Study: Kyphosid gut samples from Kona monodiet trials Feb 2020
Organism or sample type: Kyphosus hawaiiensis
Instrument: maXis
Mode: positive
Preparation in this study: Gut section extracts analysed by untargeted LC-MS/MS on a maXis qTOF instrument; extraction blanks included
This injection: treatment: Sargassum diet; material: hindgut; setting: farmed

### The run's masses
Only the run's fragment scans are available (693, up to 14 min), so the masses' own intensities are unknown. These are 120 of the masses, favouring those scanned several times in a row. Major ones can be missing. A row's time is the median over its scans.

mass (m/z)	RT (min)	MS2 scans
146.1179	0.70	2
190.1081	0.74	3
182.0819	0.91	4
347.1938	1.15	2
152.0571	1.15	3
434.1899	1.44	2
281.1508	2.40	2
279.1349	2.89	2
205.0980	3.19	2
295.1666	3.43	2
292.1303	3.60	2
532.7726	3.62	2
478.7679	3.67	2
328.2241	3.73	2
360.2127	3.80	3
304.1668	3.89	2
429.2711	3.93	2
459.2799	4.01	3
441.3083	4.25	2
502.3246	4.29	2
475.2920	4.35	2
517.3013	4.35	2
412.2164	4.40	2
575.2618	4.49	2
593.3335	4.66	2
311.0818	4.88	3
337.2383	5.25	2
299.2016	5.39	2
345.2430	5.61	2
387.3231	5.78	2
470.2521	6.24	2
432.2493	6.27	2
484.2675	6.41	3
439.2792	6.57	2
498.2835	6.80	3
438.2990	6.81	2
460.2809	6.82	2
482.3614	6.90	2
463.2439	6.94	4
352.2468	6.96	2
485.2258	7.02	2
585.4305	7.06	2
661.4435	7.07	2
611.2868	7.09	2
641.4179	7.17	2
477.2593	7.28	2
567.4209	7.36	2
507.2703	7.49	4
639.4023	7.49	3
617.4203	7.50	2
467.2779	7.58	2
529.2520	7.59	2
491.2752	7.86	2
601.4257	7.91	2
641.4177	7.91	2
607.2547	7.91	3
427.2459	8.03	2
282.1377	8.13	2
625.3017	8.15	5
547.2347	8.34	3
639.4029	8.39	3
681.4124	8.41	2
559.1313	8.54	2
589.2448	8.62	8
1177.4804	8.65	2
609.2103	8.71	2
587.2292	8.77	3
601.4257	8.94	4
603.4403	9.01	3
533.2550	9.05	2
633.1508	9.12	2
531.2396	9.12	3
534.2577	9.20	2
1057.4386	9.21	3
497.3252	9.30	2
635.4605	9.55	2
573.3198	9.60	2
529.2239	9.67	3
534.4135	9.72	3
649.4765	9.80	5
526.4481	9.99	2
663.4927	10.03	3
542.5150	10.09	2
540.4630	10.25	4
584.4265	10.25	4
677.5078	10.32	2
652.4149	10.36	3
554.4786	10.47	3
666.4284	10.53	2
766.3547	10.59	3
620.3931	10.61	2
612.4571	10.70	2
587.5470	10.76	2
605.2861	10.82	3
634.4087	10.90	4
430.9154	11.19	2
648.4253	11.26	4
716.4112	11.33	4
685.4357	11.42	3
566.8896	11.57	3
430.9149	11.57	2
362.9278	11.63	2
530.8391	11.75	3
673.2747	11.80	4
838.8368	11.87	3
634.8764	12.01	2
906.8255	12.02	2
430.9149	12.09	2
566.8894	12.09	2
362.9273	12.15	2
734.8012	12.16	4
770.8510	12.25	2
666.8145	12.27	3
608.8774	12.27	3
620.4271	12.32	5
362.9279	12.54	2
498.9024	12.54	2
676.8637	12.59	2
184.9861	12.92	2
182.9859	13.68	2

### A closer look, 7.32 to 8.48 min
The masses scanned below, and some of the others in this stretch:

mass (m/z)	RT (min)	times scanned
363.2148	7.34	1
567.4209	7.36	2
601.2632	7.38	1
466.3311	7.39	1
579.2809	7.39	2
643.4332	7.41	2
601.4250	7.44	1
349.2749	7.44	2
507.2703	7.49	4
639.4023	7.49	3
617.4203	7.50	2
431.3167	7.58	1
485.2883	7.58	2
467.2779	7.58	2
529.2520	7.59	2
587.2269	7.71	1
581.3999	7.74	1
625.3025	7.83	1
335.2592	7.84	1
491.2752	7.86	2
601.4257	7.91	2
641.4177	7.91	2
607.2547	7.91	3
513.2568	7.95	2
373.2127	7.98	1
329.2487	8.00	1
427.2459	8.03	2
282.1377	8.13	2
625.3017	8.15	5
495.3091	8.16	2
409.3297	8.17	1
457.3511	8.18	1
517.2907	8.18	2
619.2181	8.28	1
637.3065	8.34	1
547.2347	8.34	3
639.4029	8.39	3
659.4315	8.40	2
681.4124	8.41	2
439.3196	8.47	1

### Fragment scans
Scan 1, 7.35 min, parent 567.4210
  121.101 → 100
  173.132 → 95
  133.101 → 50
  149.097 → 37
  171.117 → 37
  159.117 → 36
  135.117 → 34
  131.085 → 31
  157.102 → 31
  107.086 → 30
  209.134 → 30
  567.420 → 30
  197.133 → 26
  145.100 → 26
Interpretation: Ion C40H55O2+, likely [M+H]+ of C40H54O2; structure open. Class: Prenol lipids.
Chance of each structure for C40H54O2 [M+H]+: 15% CC(C#CC1=C(C)CC(O)CC1(C)C)=CC=CC(C)=CC=CC=C(C)CCC=C(C)C#CC1=C(C)CC(O)CC1(C)C; 85% none of these
Peak assignments: 107.086 C8H11+; 121.101 C9H13+; 131.085 C10H11+; 133.101 C10H13+; 135.117 C10H15+; 149.097 C10H13O+; 157.102 C12H13+; 159.117 C12H15+; 171.117 C13H15+; 173.132 C13H17+; 197.133 C15H17+; 567.420 C40H55O2+ (precursor)

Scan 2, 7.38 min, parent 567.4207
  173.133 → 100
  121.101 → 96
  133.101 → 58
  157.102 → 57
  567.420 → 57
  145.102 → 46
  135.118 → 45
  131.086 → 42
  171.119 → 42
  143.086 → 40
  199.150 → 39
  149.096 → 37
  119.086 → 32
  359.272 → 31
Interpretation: Ion C40H55O2+, likely [M+H]+ of C40H54O2; structure open. Class: Prenol lipids.
Chance of each structure for C40H54O2 [M+H]+: 15% CC(C#CC1=C(C)CC(O)CC1(C)C)=CC=CC(C)=CC=CC=C(C)CCC=C(C)C#CC1=C(C)CC(O)CC1(C)C; 85% none of these
Peak assignments: 119.086 C9H11+; 121.101 C9H13+; 131.086 C10H11+; 133.101 C10H13+; 135.118 C10H15+; 143.086 C11H11+; 149.096 C10H13O+; 173.133 C13H17+; 359.272 C27H35+; 567.420 C40H55O2+ (precursor)

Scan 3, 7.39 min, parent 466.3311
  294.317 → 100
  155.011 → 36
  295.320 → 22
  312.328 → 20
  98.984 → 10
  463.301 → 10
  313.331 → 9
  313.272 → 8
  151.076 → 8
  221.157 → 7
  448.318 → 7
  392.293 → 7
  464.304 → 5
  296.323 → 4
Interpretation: Composition C23H49NO6P+; not identified further. This scan alone may not settle the call.

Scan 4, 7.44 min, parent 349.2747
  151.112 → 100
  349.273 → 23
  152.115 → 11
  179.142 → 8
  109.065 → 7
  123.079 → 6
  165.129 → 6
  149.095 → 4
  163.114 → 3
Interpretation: Ion C22H37O3+, likely [M+H]+ of C22H36O3; structure open. This scan alone may not settle the call.
Chance of each structure for C22H36O3 [M+H]+: 45% 12,15-Epoxy-13,14-dimethyleicosa-10,12,14-trienoic acid, CCCCCc1oc(C=CCCCCCCCCC(=O)O)c(C)c1C; 4% 10-(4-octylfuran-3-yl)dec-8-enoic acid, CCCCCCCCc1cocc1CC=CCCCCCCC(=O)O; 51% none of these
Peak assignments: 109.065 C7H9O+; 151.112 C10H15O+; 179.142 C12H19O+; 349.273 C22H37O3+ (precursor)

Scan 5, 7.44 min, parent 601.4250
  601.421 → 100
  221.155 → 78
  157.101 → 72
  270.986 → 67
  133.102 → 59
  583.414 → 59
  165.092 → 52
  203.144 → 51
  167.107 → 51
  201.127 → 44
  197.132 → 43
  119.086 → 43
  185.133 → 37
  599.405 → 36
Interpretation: Best ion formula, uncertain: C40H57O4+.
Peak assignments: 119.086 C9H11+; 133.102 C10H13+; 157.101 C12H13+; 167.107 C10H15O2+; 185.133 C14H17+; 197.132 C15H17+; 201.127 C14H17O+; 203.144 C14H19O+; 583.414 C40H55O3+; 601.421 C40H57O4+ (precursor)

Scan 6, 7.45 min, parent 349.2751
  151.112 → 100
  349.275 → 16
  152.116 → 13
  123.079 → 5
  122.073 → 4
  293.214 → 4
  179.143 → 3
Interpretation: Composition C22H37O3+; not identified further.
Peak assignments: 151.112 C10H15O+; 349.275 C22H37O3+ (precursor)

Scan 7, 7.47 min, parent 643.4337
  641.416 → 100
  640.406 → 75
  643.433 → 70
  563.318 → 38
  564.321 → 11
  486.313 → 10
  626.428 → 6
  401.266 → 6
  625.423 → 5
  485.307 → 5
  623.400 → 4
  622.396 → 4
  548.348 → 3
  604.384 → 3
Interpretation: Best ion formula, uncertain: C40H60NaO5+. This scan alone may not settle the call.

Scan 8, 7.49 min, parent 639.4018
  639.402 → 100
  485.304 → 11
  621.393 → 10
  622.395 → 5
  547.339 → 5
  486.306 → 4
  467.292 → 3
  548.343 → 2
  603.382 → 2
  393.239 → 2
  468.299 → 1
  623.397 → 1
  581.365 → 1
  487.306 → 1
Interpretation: Ion C40H56NaO5+, likely [M+Na]+ of C40H56O5; structure open. Class: Prenol lipids.
Chance of each structure for C40H56O5 [M+Na]+: 29% Fucoxanthinol, CC(C=C=C1C(C)(C)CC(O)CC1(C)O)=CC=CC(C)=CC=CC=C(C)C=CC=C(C)C(=O)CC12OC1(C)CC(O)CC2(C)C; 3% Allenicmytiloxanthin, CC(C=C=C1C(C)(C)CC(O)CC1(C)O)=CC=CC(C)=CC=CC=C(C)C=CC=C(C)C(O)=CC(=O)C1(C)CC(O)CC1(C)C; 68% none of these
Peak assignments: 393.239 C24H34NaO3+; 467.292 C31H40NaO2+; 468.299 C31H41NaO2+•; 621.393 C40H54NaO4+; 639.402 C40H56NaO5+ (precursor)

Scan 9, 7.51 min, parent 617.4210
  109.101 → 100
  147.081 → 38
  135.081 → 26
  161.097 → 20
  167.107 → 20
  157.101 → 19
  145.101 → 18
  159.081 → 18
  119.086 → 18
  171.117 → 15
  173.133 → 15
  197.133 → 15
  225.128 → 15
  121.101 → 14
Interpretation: Comes out with scan 8, and the two masses fit one molecule, C40H56O5, as [M+Na]+ there and [M+H]+ here. That would make the ion C40H57O5+.
Chance of each structure for C40H56O5 [M+H]+: 44% Fucoxanthinol, CC(C=C=C1C(C)(C)CC(O)CC1(C)O)=CC=CC(C)=CC=CC=C(C)C=CC=C(C)C(=O)CC12OC1(C)CC(O)CC2(C)C; 5% Allenicmytiloxanthin, CC(C=C=C1C(C)(C)CC(O)CC1(C)O)=CC=CC(C)=CC=CC=C(C)C=CC=C(C)C(O)=CC(=O)C1(C)CC(O)CC1(C)C; 5% CC(C=CC=C(C)C=CC12OC1(C)CC(O)CC2(C)C)=CC=CC=C(C)C=CC=C(C=C=C1C(C)(C)CC(O)CC1(C)O)CO; 46% none of these
Peak assignments: 109.101 C8H13+; 119.086 C9H11+; 121.101 C9H13+; 135.081 C9H11O+; 145.101 C11H13+; 147.081 C10H11O+; 157.101 C12H13+; 159.081 C11H11O+; 161.097 C11H13O+; 167.107 C10H15O2+; 171.117 C13H15+; 173.133 C13H17+; 197.133 C15H17+; 225.128 C16H17O+

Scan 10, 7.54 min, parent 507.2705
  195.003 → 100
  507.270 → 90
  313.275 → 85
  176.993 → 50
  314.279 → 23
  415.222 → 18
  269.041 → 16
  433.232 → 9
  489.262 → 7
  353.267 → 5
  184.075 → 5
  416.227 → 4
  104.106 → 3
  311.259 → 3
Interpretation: Lipid LPG 16:0 (C22H45O9P, [M+Na]+); chains and positions are not fixed.
Peak assignments: 176.993 C3H7NaO5P+; 195.003 C3H9NaO6P+; 313.275 C19H37O3+; 353.267 C19H38NaO4+; 433.232 C19H39NaO7P+; 507.270 C22H45NaO9P+ (precursor)

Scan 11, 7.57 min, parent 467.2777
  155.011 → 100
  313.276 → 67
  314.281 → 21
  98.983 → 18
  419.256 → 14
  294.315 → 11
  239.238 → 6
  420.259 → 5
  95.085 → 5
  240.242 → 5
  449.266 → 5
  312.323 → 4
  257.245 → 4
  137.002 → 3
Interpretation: Likely the lipid LPG 16:0 (C22H45O9P, [M+H-H2O]+).

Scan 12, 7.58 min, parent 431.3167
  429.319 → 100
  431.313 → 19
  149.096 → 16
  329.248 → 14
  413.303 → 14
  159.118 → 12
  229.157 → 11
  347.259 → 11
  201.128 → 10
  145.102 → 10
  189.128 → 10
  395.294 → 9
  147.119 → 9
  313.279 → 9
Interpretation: Composition C27H43O4+; not identified further.

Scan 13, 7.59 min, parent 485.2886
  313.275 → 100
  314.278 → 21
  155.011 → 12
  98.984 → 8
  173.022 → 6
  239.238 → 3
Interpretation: Appears at about the same time as scan 11, and together they fit one molecule, C22H45O9P, as [M+H-H2O]+ there and [M+H]+ here. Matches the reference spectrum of LPG 16:0: C22H45O9P, ion [M+H]+.
Peak assignments: 155.011 C3H8O5P+; 173.022 C3H10O6P+; 239.238 C16H31O+; 313.275 C19H37O3+

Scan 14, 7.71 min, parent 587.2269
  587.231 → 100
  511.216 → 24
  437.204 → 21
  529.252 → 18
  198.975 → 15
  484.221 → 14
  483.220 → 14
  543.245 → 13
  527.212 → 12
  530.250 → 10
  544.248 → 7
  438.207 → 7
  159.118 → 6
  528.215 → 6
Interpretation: No formula scored well. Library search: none.

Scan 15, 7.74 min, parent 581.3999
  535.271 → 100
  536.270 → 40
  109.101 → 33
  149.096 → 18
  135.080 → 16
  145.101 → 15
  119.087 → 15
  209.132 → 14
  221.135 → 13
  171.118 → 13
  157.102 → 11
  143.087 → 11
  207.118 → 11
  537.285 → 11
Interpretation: Low-mass fragments fit 157.102 C12H13+, 145.101 C11H13+, 109.101 C8H13+. No formula scored well. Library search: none.

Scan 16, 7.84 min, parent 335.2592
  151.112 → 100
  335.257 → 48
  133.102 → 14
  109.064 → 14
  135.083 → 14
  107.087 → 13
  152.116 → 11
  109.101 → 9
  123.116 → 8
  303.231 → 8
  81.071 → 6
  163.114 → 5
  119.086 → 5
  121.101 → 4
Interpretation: Ion C21H35O3+, likely [M+H]+ of C21H34O3; structure open.
Chance of each structure for C21H34O3 [M+H]+: 16% CCCc1oc(C=CCCCCCCCCC(=O)OC)c(C)c1C (in silico); 3% COC(=O)CC(C)CCC1(C)C2=C(CCC1C)C(C)(C)C(=O)CC2; 81% none of these
Peak assignments: 109.064 C7H9O+; 109.101 C8H13+; 119.086 C9H11+; 121.101 C9H13+; 133.102 C10H13+; 151.112 C10H15O+; 303.231 C20H31O2+; 335.257 C21H35O3+ (precursor)

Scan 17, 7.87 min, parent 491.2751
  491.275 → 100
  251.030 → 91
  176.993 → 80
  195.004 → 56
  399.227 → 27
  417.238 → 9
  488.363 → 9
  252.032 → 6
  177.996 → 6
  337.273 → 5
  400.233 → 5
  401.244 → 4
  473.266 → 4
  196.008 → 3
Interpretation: Tentatively the lipid LPG O-16:1 (C22H45O8P, [M+Na]+).
Peak assignments: 176.993 C3H7NaO5P+; 195.004 C3H9NaO6P+; 251.030 C6H13NaO7P+; 399.227 C19H37NaO5P+; 473.266 C22H43NaO7P+; 491.275 C22H45NaO8P+ (precursor)

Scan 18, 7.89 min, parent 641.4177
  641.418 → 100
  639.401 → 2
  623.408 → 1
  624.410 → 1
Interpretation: Best ion formula, uncertain: C40H58NaO5+.

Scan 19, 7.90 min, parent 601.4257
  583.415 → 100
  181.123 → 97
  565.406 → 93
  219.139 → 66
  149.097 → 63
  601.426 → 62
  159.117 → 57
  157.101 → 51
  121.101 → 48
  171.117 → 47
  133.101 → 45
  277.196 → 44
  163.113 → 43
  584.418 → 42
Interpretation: Composition C40H57O4+; not identified further. Class: Prenol lipids.
Peak assignments: 121.101 C9H13+; 133.101 C10H13+; 149.097 C10H13O+; 157.101 C12H13+; 159.117 C12H15+; 163.113 C11H15O+; 171.117 C13H15+; 181.123 C11H17O2+; 277.196 C21H25+; 565.406 C40H53O2+; 583.415 C40H55O3+; 601.426 C40H57O4+ (precursor)

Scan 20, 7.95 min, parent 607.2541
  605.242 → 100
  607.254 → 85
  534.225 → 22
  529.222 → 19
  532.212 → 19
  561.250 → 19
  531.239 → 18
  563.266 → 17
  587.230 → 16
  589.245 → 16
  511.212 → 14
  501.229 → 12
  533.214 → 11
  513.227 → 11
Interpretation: Ion C35H35N4O6+, likely [M+H]+ of C35H34N4O6; structure open.
Chance of each structure for C35H34N4O6 [M+H]+: 29% C=Cc1c(C)c2cc3nc(cc4[nH]c(cc5nc(cc1[nH]2)C(C)=C5CCC(=O)O)c(C)c4C=CC(=O)O)C(CCC(=O)O)=C3C; 5% C=CC1=C(C)C2=NC1=CC1=NC(=CC3=NC(=C(CC(=O)OC)C4=NC(=C2)C(C)=C4CCC(=O)O)C(C(=O)O)=C3C)C(CC)=C1C (in silico); 66% none of these
Peak assignments: 529.222 C33H29N4O3+; 531.239 C33H31N4O3+; 532.212 C34H30NO5+; 534.225 C34H32NO5+; 561.250 C34H33N4O4+; 563.266 C34H35N4O4+; 589.245 C35H33N4O5+; 607.254 C35H35N4O6+ (precursor)

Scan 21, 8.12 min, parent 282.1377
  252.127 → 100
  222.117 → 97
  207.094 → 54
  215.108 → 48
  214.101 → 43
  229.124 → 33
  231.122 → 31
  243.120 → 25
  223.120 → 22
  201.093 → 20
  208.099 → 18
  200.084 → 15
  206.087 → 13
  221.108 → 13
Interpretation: Losses from the precursor: CH2O to 252.127, C2H4O2 to 222.117. Candidate ion formulas, none certain: C14H21ClN3O+, score 0.21. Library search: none.

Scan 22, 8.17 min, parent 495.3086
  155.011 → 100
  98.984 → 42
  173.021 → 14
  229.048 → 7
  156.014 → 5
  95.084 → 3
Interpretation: Ion C24H48O8P+, likely [M+H]+ of C24H47O8P; structure open. Class: Glycerophospholipids.
Peak assignments: 98.984 H4O4P+; 155.011 C3H8O5P+; 173.021 C3H10O6P+; 229.048 C6H14O7P+

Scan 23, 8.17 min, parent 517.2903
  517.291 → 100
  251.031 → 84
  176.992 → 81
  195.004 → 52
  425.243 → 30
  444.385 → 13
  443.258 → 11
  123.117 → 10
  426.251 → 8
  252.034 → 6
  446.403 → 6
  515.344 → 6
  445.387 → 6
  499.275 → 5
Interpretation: Comes out with scan 22, and the two masses fit one molecule, C24H47O8P, as [M+H]+ there and [M+Na]+ here. The ion is then C24H47NaO8P+.
Peak assignments: 123.117 C9H15+; 176.992 C3H7NaO5P+; 195.004 C3H9NaO6P+; 425.243 C21H39NaO5P+; 443.258 C23H40O6P+; 517.291 C24H47NaO8P+ (precursor)

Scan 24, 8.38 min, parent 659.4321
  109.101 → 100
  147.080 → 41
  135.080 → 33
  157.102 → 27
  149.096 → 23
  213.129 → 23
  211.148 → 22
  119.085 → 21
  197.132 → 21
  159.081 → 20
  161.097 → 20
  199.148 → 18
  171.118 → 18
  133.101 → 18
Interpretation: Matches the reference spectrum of Fucoxanthin. Formula C42H58O6, ion [M+H]+, structure CC(=O)OC1CC(C)(C)C(=C=CC(C)=CC=CC(C)=CC=CC=C(C)C=CC=C(C)C(=O)CC23OC2(C)CC(O)CC3(C)C)C(C)(O)C1. Stereochemistry is not determined. (Lipids and lipid-like molecules > Prenol lipids).
Peak assignments: 109.101 C8H13+; 119.085 C9H11+; 133.101 C10H13+; 135.080 C9H11O+; 147.080 C10H11O+; 149.096 C10H13O+; 157.102 C12H13+; 159.081 C11H11O+; 161.097 C11H13O+; 171.118 C13H15+; 197.132 C15H17+; 199.148 C15H19+; 211.148 C16H19+; 213.129 C15H17O+

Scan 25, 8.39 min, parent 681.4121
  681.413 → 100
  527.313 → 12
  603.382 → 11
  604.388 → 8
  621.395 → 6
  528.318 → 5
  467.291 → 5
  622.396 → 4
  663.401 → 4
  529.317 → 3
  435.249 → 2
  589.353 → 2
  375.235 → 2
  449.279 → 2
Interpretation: Appears at about the same time as scan 24, and together they fit one molecule, C42H58O6, as [M+H]+ there and [M+Na]+ here. Likely Fucoxanthin, CC(=O)OC1CC(C)(C)C(=C=CC(C)=CC=CC(C)=CC=CC=C(C)C=CC=C(C)C(=O)CC23OC2(C)CC(O)CC3(C)C)C(C)(O)C1 (C42H58O6, [M+Na]+).
Chance of each structure for C42H58O6 [M+Na]+: 79% Fucoxanthin, CC(=O)OC1CC(C)(C)C(=C=CC(C)=CC=CC(C)=CC=CC=C(C)C=CC=C(C)C(=O)CC23OC2(C)CC(O)CC3(C)C)C(C)(O)C1; 3% CC(=O)OC1CC(C)(C)C2(C=CC(C)=CC=CC(C)=CC=CC=C(C)C=CC=C(C)C(=O)CC34OC3(C)CC(O)CC4(C)C)OC2(C)C1; 18% none of these
Peak assignments: 435.249 C26H36NaO4+; 449.279 C31H38NaO+; 467.291 C31H40NaO2+; 622.396 C40H55NaO4+•; 663.401 C42H56NaO5+; 681.413 C42H58NaO6+ (precursor)

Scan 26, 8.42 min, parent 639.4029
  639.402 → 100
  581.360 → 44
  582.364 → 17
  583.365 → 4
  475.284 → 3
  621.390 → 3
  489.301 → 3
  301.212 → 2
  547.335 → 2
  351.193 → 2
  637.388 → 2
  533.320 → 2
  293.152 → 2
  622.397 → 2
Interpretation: Candidate ion formulas, none certain: C37H55N2O7+, score 0.62. Top candidate: [M+H]+ of C37H54N2O7. Assuming C37H55N2O7+: assigned product ions: 621.390 C37H53N2O6+, 581.360 C34H49N2O6+, 489.301 C32H41O4+, 475.284 C31H39O4+, 351.193 C18H27N2O5+, 301.212 C15H29N2O4+. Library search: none.

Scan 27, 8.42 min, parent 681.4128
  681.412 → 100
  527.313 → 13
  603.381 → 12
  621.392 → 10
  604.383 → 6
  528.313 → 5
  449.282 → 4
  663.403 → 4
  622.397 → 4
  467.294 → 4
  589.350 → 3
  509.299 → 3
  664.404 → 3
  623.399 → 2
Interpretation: Comes out with scan 24, and the two masses fit one molecule, C42H58O6, as [M+H]+ there and [M+Na]+ here. Likely Fucoxanthin, CC(=O)OC1CC(C)(C)C(=C=CC(C)=CC=CC(C)=CC=CC=C(C)C=CC=C(C)C(=O)CC23OC2(C)CC(O)CC3(C)C)C(C)(O)C1 (C42H58O6, [M+Na]+). Class: Prenol lipids.
Chance of each structure for C42H58O6 [M+Na]+: 80% Fucoxanthin, CC(=O)OC1CC(C)(C)C(=C=CC(C)=CC=CC(C)=CC=CC=C(C)C=CC=C(C)C(=O)CC23OC2(C)CC(O)CC3(C)C)C(C)(O)C1; 3% CC(=O)OC1CC(C)(C)C2(C=CC(C)=CC=CC(C)=CC=CC=C(C)C=CC=C(C)C(=O)CC34OC3(C)CC(O)CC4(C)C)OC2(C)C1; 17% none of these
Peak assignments: 621.392 C40H54NaO4+; 663.403 C42H56NaO5+; 681.412 C42H58NaO6+ (precursor)

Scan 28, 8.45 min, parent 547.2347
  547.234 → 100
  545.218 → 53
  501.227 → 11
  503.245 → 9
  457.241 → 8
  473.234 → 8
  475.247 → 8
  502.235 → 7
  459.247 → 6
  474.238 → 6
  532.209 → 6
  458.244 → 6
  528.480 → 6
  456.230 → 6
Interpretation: Losses from the precursor: CO2 to 503.245, CH2O2 to 501.227, C2H2O3 to 473.234. Candidate ion formulas, none certain: C33H31N4O4+, score 0.14. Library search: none.

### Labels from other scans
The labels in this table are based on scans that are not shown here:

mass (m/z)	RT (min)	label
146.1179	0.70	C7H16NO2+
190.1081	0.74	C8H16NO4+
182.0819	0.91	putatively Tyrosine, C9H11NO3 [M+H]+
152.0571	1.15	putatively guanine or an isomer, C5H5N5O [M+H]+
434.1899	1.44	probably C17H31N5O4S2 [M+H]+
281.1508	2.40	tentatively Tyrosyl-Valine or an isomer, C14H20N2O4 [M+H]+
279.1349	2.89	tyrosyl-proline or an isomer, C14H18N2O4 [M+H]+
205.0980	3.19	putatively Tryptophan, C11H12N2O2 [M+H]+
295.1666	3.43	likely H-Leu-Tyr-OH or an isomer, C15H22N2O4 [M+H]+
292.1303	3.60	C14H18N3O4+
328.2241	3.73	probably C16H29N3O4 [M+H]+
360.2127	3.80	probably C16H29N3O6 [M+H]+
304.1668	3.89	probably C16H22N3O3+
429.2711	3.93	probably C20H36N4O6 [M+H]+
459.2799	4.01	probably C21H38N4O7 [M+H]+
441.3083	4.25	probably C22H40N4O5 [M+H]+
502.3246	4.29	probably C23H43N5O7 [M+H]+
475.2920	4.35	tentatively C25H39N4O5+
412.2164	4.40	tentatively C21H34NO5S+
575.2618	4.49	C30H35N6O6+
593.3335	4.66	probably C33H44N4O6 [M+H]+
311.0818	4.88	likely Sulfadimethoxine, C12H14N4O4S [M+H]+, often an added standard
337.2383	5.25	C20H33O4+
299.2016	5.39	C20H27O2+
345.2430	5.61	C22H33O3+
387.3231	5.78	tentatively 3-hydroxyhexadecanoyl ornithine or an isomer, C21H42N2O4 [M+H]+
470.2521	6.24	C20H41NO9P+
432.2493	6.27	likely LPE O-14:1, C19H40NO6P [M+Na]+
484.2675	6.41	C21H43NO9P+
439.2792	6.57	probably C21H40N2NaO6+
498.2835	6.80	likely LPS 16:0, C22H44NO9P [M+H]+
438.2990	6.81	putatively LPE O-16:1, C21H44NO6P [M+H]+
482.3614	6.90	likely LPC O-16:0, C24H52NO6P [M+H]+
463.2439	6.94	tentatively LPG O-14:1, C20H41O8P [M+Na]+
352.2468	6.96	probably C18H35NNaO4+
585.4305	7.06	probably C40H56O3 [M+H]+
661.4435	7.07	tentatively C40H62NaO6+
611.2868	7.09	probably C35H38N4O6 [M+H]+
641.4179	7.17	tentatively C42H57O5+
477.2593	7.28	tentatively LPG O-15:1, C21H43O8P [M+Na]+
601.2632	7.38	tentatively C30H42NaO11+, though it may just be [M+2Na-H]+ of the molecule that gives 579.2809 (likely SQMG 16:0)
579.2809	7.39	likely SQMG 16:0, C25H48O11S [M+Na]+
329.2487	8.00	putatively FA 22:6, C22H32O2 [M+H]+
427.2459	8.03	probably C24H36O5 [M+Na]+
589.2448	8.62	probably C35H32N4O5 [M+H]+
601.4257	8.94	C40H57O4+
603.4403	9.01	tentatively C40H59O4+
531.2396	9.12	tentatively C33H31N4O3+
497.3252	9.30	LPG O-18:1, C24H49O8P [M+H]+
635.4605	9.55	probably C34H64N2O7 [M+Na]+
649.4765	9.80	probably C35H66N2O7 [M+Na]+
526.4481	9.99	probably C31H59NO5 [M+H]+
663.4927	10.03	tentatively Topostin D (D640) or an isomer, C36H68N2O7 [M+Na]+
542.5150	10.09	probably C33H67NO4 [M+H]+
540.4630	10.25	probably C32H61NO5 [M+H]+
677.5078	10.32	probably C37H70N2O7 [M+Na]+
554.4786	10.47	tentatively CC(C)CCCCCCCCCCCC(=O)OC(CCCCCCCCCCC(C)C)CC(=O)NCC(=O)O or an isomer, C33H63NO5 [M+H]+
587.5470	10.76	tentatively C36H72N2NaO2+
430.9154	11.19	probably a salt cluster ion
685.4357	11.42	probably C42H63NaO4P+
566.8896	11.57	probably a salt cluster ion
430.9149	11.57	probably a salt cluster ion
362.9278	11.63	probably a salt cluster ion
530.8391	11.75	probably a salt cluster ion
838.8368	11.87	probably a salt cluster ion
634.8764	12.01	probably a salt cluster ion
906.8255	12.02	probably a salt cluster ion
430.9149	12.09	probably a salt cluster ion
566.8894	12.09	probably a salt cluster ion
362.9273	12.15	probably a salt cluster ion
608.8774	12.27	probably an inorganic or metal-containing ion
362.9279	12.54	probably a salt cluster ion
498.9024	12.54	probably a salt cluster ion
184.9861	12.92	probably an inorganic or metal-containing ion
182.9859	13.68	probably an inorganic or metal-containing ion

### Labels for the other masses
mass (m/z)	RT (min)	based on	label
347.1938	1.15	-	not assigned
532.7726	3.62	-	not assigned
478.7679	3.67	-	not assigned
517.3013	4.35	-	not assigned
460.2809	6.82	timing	probably [M+Na]+ of the molecule that gives 438.2990 (putatively LPE O-16:1)
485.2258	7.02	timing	probably [M+2Na-H]+ of the molecule that gives 463.2439 (tentatively LPG O-14:1)
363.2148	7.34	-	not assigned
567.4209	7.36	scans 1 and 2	probably C40H54O2 [M+H]+
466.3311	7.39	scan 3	probably C23H49NO6P+
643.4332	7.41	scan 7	tentatively C40H60NaO5+
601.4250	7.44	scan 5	tentatively C40H57O4+
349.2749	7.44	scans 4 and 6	probably C22H36O3 [M+H]+
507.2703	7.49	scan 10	LPG 16:0, C22H45O9P [M+Na]+
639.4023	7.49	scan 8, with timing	probably [M+Na]+ of the molecule that gives 617.4203 (C40H56O5)
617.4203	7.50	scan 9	probably C40H56O5 [M+H]+
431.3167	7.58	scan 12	probably C27H43O4+
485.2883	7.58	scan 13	putatively LPG 16:0, C22H45O9P [M+H]+
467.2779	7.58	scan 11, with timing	probably [M+H-H2O]+ of the molecule that gives 485.2883 (putatively LPG 16:0)
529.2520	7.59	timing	probably [M+2Na-H]+ of the molecule that gives 485.2883 (putatively LPG 16:0)
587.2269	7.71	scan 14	not assigned
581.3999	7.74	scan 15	not assigned
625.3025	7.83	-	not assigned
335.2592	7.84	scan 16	probably C21H34O3 [M+H]+
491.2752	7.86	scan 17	tentatively LPG O-16:1, C22H45O8P [M+Na]+
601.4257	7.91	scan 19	C40H57O4+
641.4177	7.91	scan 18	tentatively C40H58NaO5+
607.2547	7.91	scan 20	probably C35H34N4O6 [M+H]+
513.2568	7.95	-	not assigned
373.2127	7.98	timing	probably [M+2Na-H]+ of the molecule that gives 329.2487 (putatively FA 22:6)
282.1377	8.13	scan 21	not assigned
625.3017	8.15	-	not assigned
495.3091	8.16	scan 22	probably C24H47O8P [M+H]+
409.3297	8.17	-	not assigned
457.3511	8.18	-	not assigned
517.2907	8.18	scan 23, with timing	probably [M+Na]+ of the molecule that gives 495.3091 (C24H47O8P)
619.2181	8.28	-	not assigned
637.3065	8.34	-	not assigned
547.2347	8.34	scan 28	not assigned
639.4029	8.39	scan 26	not assigned
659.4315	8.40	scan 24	putatively Fucoxanthin, C42H58O6 [M+H]+
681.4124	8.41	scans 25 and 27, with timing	probably [M+Na]+ of the molecule that gives 659.4315 (putatively Fucoxanthin)
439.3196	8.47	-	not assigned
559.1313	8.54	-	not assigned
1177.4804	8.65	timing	probably [2M+H]+ of the molecule that gives 589.2448 (C35H32N4O5)
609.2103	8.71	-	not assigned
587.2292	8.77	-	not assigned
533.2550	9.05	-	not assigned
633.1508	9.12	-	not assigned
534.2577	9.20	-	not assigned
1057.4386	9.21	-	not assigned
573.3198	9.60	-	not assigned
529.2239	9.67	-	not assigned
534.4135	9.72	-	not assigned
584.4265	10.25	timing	probably [M+2Na-H]+ of the molecule that gives 540.4630 (C32H61NO5)
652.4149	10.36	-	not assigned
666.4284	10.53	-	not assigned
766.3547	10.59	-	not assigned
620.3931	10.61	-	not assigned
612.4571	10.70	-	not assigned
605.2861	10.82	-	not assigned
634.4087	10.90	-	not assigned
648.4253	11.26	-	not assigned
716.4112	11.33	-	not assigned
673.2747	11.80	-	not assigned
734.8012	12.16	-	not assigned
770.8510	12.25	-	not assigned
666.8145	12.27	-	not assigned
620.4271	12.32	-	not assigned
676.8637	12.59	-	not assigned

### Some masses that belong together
- At 6.81 min, 2 masses probably come from one molecule, putatively LPE O-16:1 (C21H44NO6P): 438.2990 [M+H]+ and 460.2809 [M+Na]+.
- At 6.94 min, 2 masses probably come from one molecule, tentatively LPG O-14:1 (C20H41O8P): 463.2439 [M+Na]+ and 485.2258 [M+2Na-H]+.
- At 7.50 min, 2 masses probably come from one molecule, C40H56O5: 617.4203 [M+H]+ and 639.4023 [M+Na]+.
- At 7.58 min, 3 masses probably come from one molecule, putatively LPG 16:0 (C22H45O9P): 485.2883 [M+H]+, 467.2779 [M+H-H2O]+ and 529.2520 [M+2Na-H]+.
- At 8.00 min, 2 masses probably come from one molecule, putatively FA 22:6 (C22H32O2): 329.2487 [M+H]+ and 373.2127 [M+2Na-H]+.
- At 8.16 min, 2 masses probably come from one molecule, C24H47O8P: 495.3091 [M+H]+ and 517.2907 [M+Na]+.
- At 8.40 min, 2 masses probably come from one molecule, putatively Fucoxanthin (C42H58O6): 659.4315 [M+H]+ and 681.4124 [M+Na]+.
- At 8.62 min, 2 masses probably come from one molecule, C35H32N4O5: 589.2448 [M+H]+ and 1177.4804 [2M+H]+.
- At 10.25 min, 2 masses probably come from one molecule, C32H61NO5: 540.4630 [M+H]+ and 584.4265 [M+2Na-H]+.